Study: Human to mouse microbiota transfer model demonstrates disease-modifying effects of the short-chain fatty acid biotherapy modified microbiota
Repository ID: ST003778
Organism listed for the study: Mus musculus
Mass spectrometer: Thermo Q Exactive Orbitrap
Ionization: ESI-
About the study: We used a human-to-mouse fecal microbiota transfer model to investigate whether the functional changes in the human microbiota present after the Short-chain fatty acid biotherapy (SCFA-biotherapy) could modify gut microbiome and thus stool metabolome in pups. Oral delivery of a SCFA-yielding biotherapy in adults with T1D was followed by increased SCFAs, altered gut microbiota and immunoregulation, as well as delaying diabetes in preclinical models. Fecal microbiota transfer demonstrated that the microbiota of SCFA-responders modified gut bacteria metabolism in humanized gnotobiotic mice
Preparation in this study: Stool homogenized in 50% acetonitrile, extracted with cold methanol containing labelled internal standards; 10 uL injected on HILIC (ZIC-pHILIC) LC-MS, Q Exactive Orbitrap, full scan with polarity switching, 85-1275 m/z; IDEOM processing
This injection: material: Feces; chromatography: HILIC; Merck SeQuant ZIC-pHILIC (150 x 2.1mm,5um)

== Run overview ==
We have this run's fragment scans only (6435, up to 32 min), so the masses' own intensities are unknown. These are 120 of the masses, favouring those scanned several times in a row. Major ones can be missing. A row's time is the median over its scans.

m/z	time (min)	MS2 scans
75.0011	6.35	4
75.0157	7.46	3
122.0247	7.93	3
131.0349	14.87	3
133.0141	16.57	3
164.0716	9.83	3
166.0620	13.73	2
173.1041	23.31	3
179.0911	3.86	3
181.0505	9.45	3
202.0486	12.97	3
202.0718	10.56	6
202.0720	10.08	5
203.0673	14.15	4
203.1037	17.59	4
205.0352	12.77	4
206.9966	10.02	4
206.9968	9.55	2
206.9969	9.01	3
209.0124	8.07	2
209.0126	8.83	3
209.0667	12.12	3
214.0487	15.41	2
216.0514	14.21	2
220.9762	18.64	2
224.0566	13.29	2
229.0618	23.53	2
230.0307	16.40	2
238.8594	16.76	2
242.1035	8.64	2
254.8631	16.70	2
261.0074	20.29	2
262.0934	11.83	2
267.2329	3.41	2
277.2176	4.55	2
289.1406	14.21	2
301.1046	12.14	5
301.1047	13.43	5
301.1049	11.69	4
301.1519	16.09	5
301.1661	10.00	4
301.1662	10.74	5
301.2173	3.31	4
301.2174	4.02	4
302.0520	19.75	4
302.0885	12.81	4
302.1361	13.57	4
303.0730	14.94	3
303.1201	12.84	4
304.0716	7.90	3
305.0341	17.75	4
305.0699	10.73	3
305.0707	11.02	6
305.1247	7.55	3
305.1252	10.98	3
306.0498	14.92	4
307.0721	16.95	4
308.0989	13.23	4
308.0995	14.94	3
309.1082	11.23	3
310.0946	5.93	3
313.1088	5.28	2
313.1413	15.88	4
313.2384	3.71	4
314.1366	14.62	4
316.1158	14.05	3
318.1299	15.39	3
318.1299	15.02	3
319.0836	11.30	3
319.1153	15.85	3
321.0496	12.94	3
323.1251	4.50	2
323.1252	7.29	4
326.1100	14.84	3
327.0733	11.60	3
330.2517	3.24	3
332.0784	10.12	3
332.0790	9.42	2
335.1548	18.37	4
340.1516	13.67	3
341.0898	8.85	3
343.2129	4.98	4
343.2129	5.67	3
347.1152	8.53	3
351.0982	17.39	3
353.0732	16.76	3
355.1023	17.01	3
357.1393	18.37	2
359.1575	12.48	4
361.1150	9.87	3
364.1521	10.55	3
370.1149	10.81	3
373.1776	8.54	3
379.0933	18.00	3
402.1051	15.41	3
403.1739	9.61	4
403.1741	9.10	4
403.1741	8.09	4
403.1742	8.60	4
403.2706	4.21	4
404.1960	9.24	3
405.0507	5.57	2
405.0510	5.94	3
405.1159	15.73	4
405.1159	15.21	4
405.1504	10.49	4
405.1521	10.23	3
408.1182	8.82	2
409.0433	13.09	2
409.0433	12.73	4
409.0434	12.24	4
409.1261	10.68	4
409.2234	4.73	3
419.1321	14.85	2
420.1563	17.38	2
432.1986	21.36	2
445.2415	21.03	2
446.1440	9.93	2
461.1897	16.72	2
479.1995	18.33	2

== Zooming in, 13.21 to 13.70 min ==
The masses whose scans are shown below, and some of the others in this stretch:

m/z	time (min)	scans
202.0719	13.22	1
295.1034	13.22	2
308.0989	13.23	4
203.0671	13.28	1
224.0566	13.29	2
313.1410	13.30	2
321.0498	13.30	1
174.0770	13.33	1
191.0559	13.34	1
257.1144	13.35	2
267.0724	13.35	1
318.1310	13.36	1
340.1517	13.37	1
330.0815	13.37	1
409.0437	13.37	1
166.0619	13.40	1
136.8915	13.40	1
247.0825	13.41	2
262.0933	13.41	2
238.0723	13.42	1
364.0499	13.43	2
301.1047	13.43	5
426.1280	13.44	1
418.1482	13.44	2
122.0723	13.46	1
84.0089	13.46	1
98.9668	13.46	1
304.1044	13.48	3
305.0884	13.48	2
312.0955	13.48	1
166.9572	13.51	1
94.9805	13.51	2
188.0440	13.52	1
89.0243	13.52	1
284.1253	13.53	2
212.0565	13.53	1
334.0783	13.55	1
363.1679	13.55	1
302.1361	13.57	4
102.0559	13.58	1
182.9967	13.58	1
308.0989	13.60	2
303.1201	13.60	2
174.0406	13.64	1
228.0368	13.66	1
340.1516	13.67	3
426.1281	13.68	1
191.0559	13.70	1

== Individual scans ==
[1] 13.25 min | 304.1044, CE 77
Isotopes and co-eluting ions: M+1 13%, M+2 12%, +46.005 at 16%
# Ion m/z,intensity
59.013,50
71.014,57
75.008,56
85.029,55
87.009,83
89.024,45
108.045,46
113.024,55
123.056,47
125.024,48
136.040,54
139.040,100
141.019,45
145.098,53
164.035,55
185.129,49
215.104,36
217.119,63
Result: Low-mass fragments fit 145.098 C6H13N2O2-, 141.019 C6H5O4-, 139.040 C7H7O3-, 125.024 C6H5O3-, 123.056 C6H7N2O-, 113.024 C5H5O3-, 108.045 C6H6NO-, 89.024 C3H5O3-, 87.009 C3H3O3-, 85.029 C4H5O2-, 75.008 C2H3O3-, 71.014 C3H3O2-, 59.013 C2H3O2-. Possible markers: 113.024 (hexuronic acid or hexose fragment), 89.024 (lactate).

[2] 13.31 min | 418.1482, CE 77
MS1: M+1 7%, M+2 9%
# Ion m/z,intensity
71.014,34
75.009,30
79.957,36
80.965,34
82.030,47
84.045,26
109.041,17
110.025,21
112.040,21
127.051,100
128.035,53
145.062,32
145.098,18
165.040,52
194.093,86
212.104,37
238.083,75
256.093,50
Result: Low-mass fragments fit 145.098 C6H13N2O2-, 145.062 C5H9N2O3-, 128.035 C5H6NO3-, 127.051 C5H7N2O2-, 112.040 C5H6NO2-, 110.025 C5H4NO2-, 109.041 C5H5N2O-, 84.045 C4H6NO-, 82.030 C4H4NO-, 75.009 C2H3O3-, 71.014 C3H3O2-. Ranked ion formulas (unconfirmed): C17H28N3O5S2- 0.18.

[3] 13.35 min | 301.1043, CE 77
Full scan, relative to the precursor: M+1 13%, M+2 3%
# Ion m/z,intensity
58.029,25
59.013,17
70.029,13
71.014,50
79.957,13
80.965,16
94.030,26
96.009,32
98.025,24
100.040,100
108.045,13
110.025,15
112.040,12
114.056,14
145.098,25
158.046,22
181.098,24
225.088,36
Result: Formula only (level 4): ion C12H17N2O7-; adduct uncertain.
Annotated peaks:
58.029 = C2H4NO-
59.013 = C2H3O2-
70.029 = C3H4NO-
71.014 = C3H3O2-
94.030 = C5H4NO-
96.009 = C4H2NO2-
98.025 = C4H4NO2-
100.040 = C4H6NO2-
108.045 = C6H6NO-
110.025 = C5H4NO2-
112.040 = C5H6NO2-
114.056 = C5H8NO2-
145.098 = C6H13N2O2-
158.046 = C6H8NO4-
181.098 = C9H13N2O2-
225.088 = C10H13N2O4- (loss of C2H4O3)

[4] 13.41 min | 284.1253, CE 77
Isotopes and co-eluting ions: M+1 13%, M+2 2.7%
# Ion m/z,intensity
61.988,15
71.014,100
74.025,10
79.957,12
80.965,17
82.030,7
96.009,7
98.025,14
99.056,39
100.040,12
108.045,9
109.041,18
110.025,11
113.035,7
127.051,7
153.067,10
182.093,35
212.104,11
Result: Ranked ion formulas (unconfirmed): C12H18N3O5- 0.73. If C12H18N3O5-: assigned product ions: 212.104 C9H14N3O3-, 182.093 C8H12N3O2-, 153.067 C7H9N2O2-, 127.051 C5H7N2O2-, 113.035 C4H5N2O2-, 110.025 C5H4NO2-, 109.041 C5H5N2O-, 108.045 C6H6NO-, 100.040 C4H6NO2-, 99.056 C4H7N2O-, 98.025 C4H4NO2-, 96.009 C4H2NO2-, 82.030 C4H4NO-, 74.025 C2H4NO2-, 71.014 C3H3O2-.

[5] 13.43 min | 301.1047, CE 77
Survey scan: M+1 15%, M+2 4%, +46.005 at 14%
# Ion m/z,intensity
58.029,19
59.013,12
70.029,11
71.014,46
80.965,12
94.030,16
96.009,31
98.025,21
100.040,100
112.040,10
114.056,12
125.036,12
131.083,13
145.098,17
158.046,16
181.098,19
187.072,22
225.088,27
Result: Precursor loses C8H13NO5 to 98.025. Low-mass fragments fit 145.098 C6H13N2O2-, 131.083 C5H11N2O2-, 125.036 C5H5N2O2-, 114.056 C5H8NO2-, 112.040 C5H6NO2-, 100.040 C4H6NO2-, 98.025 C4H4NO2-, 96.009 C4H2NO2-, 94.030 C5H4NO-, 71.014 C3H3O2-, 70.029 C3H4NO-, 59.013 C2H3O2-, 58.029 C2H4NO-. Ranked ion formulas (unconfirmed): C12H17N2O7- 0.44.

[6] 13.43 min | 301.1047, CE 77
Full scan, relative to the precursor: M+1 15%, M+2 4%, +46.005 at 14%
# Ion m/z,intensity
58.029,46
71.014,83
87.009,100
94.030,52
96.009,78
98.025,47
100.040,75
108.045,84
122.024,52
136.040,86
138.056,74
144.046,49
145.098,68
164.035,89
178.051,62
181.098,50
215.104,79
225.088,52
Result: Precursor loses C3H2O3 to 215.104, C8H13NO5 to 98.025. Ranked ion formulas (unconfirmed): C12H17N2O7- 0.55. If right, neutral C12H18N2O7, [M-H]-. If C12H17N2O7-: fragment formulas: 225.088 C10H13N2O4-, 215.104 C9H15N2O4-, 181.098 C9H13N2O2-, 178.051 C9H8NO3-, 164.035 C8H6NO3-, 145.098 C6H13N2O2-, 144.046 C9H6NO-, 138.056 C7H8NO2-, 136.040 C7H6NO2-, 122.024 C6H4NO2-, 108.045 C6H6NO-, 100.040 C4H6NO2-, 98.025 C4H4NO2-, 96.009 C4H2NO2-, 94.030 C5H4NO-, 87.009 C3H3O3-, 71.014 C3H3O2-, 58.029 C2H4NO-.

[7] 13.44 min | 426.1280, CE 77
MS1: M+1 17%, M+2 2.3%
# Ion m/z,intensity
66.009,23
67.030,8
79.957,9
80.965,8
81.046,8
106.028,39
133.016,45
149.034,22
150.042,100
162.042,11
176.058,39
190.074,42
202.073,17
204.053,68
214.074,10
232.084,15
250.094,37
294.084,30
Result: Precursor loses C5H8O4 to 294.084. Low-mass fragments fit 162.042 C6H4N5O-, 81.046 C4H5N2-, 67.030 C3H3N2-. Ranked ion formulas (unconfirmed): C17H24N5O4S2- 0.13.

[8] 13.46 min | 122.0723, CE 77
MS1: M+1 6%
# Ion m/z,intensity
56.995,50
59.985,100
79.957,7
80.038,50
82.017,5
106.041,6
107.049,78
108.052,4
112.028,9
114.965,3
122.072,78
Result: Likely formula C6H9N3 ([M-H]-, ion C6H8N3-).

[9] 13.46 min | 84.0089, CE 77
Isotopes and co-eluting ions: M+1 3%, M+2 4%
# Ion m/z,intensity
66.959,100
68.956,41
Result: Tentative composition C3H2NO2-.

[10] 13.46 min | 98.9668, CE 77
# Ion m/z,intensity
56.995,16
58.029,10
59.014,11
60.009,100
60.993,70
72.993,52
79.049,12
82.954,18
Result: Not annotated.

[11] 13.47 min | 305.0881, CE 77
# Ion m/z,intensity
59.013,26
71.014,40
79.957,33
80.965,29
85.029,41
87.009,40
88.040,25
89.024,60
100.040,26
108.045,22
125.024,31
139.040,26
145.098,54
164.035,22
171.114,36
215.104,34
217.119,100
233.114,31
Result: Ion formula C12H17O9-; adduct and structure open. Another ion of the same compound would help confirm this. Some main peaks are unassigned, so the spectrum may be mixed. The spectrum may be mixed.

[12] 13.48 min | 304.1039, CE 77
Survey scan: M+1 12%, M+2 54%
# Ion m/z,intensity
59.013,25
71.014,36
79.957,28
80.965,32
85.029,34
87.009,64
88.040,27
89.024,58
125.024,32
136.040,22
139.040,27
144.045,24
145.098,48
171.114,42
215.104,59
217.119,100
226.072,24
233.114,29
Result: Low-mass fragments fit 145.098 C6H13N2O2-, 139.040 C7H7O3-, 125.024 C6H5O3-, 89.024 C3H5O3-, 88.040 C3H6NO2-, 87.009 C3H3O3-, 85.029 C4H5O2-, 71.014 C3H3O2-, 59.013 C2H3O2-. Possible markers: 89.024 (lactate).

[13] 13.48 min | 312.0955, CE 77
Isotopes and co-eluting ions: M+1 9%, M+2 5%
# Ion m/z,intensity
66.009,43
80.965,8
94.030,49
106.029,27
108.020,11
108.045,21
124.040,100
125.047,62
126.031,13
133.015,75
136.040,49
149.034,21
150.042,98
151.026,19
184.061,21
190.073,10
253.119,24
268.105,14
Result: Likely formula C11H15N5O6 ([M-H]-, ion C11H14N5O6-).
Annotated peaks:
94.030 = C5H4NO-
106.029 = C4H2N4-•
108.020 = C4H2N3O-
108.045 = C6H6NO-
124.040 = C6H6NO2-
125.047 = C4H5N4O-
126.031 = C4H4N3O2-
136.040 = C7H6NO2-
149.034 = C5H3N5O-•
150.042 = C5H4N5O-
151.026 = C5H3N4O2-
184.061 = C8H10NO4-
190.073 = C8H8N5O-
268.105 = C10H14N5O4- (loss of CO2)

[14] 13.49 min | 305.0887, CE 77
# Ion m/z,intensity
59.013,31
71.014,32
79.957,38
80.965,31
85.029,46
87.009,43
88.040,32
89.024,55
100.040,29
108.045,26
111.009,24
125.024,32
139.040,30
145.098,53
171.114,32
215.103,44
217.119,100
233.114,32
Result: Tentative composition C12H17O9-. Another ion of the same compound would help confirm this. Some main peaks are unassigned, so the spectrum may be mixed. The spectrum may be mixed.

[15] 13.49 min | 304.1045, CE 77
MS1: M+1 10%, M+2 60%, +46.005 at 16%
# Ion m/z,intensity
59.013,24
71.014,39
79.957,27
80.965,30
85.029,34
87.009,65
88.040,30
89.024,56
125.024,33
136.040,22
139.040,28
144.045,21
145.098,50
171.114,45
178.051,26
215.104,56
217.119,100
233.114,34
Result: Low-mass fragments fit 145.098 C6H13N2O2-, 139.040 C7H7O3-, 125.024 C6H5O3-, 89.024 C3H5O3-, 88.040 C3H6NO2-, 87.009 C3H3O3-, 85.029 C4H5O2-, 71.014 C3H3O2-, 59.013 C2H3O2-. Possible markers: 89.024 (lactate).

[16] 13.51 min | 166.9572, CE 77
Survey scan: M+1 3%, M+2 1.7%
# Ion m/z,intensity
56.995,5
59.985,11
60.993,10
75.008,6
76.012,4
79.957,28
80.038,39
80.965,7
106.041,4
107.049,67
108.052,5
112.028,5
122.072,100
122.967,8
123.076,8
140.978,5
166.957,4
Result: No confident match or formula.

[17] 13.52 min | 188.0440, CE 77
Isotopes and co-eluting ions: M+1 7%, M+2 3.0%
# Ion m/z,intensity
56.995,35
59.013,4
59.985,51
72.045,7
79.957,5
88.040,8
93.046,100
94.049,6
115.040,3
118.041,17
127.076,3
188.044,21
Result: Low-mass fragments fit 118.041 C6H4N3-, 93.046 C5H5N2-, 72.045 C3H6NO-.

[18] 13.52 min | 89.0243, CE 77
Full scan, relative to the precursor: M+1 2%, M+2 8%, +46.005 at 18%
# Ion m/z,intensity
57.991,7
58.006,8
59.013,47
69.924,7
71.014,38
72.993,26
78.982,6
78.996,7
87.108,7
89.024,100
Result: Ion formula C3H5O3-; adduct and structure open.
Annotated peaks:
59.013 = C2H3O2- (loss of CH2O)
71.014 = C3H3O2- (loss of H2O)
72.993 = C2HO3- (loss of CH4)
89.024 = C3H5O3- (precursor)

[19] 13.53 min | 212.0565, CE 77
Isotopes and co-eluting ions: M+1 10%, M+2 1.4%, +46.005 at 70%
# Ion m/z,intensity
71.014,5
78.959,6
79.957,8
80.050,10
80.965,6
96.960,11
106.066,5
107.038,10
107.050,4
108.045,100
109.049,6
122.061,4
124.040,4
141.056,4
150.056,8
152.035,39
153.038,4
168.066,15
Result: Ion formula C9H10NO5-; adduct and structure open.
Annotated peaks:
71.014 = C3H3O2-
80.050 = C5H6N-
106.066 = C7H8N-
107.050 = C7H7O-
108.045 = C6H6NO-
124.040 = C6H6NO2- (loss of C3H4O3)
150.056 = C8H8NO2- (loss of CH2O3)
152.035 = C7H6NO3- (loss of C2H4O2)
168.066 = C8H10NO3- (loss of CO2)

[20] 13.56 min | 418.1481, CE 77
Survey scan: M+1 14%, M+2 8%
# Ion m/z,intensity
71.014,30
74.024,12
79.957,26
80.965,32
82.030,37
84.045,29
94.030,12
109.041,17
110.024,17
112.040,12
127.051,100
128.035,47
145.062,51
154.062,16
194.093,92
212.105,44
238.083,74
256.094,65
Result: Precursor loses C6H10O5 to 256.094. Low-mass fragments fit 154.062 C6H8N3O2-, 145.062 C5H9N2O3-, 128.035 C5H6NO3-, 127.051 C5H7N2O2-, 112.040 C5H6NO2-, 110.024 C5H4NO2-, 109.041 C5H5N2O-, 94.030 C5H4NO-, 84.045 C4H6NO-, 82.030 C4H4NO-, 74.024 C2H4NO2-, 71.014 C3H3O2-. Ranked ion formulas (unconfirmed): C17H28N3O5S2- 0.22.

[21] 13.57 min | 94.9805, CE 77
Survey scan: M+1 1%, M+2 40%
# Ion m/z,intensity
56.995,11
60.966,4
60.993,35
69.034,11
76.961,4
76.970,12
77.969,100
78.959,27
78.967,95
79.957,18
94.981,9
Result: Likely inorganic or metal-containing ion.

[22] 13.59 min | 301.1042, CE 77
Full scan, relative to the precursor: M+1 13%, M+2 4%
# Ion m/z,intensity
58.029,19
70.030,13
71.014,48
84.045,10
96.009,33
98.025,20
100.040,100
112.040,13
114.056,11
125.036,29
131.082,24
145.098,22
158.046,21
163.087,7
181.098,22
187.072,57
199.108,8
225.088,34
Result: Best formula C12H18N2O7 as [M-H]-; not identified further.
Annotated peaks:
58.029 = C2H4NO-
70.030 = C3H4NO-
71.014 = C3H3O2-
84.045 = C4H6NO-
96.009 = C4H2NO2-
98.025 = C4H4NO2-
100.040 = C4H6NO2-
112.040 = C5H6NO2-
114.056 = C5H8NO2-
125.036 = C5H5N2O2-
131.082 = C5H11N2O2-
145.098 = C6H13N2O2-
158.046 = C6H8NO4-
163.087 = C9H11N2O-
181.098 = C9H13N2O2-
187.072 = C7H11N2O4-
199.108 = C9H15N2O3-
225.088 = C10H13N2O4- (loss of C2H4O3)

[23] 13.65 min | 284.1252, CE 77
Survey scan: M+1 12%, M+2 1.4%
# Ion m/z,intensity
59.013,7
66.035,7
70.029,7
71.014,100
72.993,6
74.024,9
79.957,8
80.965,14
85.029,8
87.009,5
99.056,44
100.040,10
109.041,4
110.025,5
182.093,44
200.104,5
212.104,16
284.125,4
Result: Ranked ion formulas (unconfirmed): C12H18N3O5- 0.69. If right, neutral C12H19N3O5, [M-H]-. If C12H18N3O5-: assigned ions: 212.104 C9H14N3O3-, 200.104 C8H14N3O3-, 182.093 C8H12N3O2-, 110.025 C5H4NO2-, 109.041 C5H5N2O-, 100.040 C4H6NO2-, 99.056 C4H7N2O-, 87.009 C3H3O3-, 85.029 C4H5O2-, 74.024 C2H4NO2-, 72.993 C2HO3-, 71.014 C3H3O2-, 70.029 C3H4NO-, 66.035 C4H4N-, 59.013 C2H3O2-.

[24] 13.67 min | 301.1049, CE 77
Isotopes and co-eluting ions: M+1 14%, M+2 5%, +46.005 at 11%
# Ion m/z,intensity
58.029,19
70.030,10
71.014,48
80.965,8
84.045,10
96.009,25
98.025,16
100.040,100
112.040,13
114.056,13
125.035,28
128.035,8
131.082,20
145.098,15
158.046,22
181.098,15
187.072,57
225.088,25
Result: Precursor loses C8H13NO5 to 98.025. Low-mass fragments fit 158.046 C6H8NO4-, 145.098 C6H13N2O2-, 131.082 C5H11N2O2-, 128.035 C5H6NO3-, 125.035 C5H5N2O2-, 114.056 C5H8NO2-, 112.040 C5H6NO2-, 100.040 C4H6NO2-, 98.025 C4H4NO2-, 96.009 C4H2NO2-, 84.045 C4H6NO-, 71.014 C3H3O2-, 70.030 C3H4NO-, 58.029 C2H4NO-. Ranked ion formulas (unconfirmed): C12H17N2O7- 0.33.

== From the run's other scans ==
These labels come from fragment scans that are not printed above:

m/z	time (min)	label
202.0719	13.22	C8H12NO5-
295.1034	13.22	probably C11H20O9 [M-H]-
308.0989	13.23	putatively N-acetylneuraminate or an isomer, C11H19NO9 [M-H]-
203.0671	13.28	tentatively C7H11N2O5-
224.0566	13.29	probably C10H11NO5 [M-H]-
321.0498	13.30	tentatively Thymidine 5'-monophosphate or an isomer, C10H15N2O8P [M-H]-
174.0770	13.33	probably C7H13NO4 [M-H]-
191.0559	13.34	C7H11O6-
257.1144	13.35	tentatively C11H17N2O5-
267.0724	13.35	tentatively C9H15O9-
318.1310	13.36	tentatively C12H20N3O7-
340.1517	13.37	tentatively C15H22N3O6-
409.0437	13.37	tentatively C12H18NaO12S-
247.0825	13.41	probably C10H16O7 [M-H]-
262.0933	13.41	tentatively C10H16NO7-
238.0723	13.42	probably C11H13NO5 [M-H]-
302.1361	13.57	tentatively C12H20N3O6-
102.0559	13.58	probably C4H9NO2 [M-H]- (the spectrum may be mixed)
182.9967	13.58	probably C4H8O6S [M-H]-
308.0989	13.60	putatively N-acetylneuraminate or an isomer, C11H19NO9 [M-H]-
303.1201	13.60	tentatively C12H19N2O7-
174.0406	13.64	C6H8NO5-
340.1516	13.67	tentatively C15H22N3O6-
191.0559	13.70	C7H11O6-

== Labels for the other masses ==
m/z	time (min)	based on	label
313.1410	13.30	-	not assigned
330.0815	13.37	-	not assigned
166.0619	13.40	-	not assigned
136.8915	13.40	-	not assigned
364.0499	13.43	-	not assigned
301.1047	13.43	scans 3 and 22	probably C12H18N2O7 [M-H]-
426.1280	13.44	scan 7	not assigned
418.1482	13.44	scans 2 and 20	not assigned
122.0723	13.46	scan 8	probably C6H9N3 [M-H]-
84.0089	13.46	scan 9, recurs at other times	tentatively C3H2NO2- (perhaps background, or a peak's tail)
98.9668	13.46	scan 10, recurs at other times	not assigned (perhaps background, or a peak's tail)
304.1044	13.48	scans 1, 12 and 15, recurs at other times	not assigned (perhaps background, or a peak's tail)
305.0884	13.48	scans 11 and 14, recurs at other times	probably C12H17O9- (the spectrum may be mixed) (perhaps background, or a peak's tail)
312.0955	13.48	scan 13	probably C11H15N5O6 [M-H]-
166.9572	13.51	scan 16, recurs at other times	not assigned (perhaps background, or a peak's tail)
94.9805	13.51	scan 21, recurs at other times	probably an inorganic or metal-containing ion (perhaps background, or a peak's tail)
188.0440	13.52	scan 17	not assigned
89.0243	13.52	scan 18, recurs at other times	C3H5O3- (perhaps background, or a peak's tail)
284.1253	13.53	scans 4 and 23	not assigned
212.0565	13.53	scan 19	C9H10NO5-
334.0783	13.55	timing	probably [M+Na-2H]- of the molecule that gives 312.0955 (C11H15N5O6)
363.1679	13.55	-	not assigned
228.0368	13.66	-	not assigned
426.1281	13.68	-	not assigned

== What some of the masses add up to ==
- At 13.48 min, 2 masses probably come from one molecule, C11H15N5O6: 312.0955 [M-H]- and 334.0783 [M+Na-2H]-.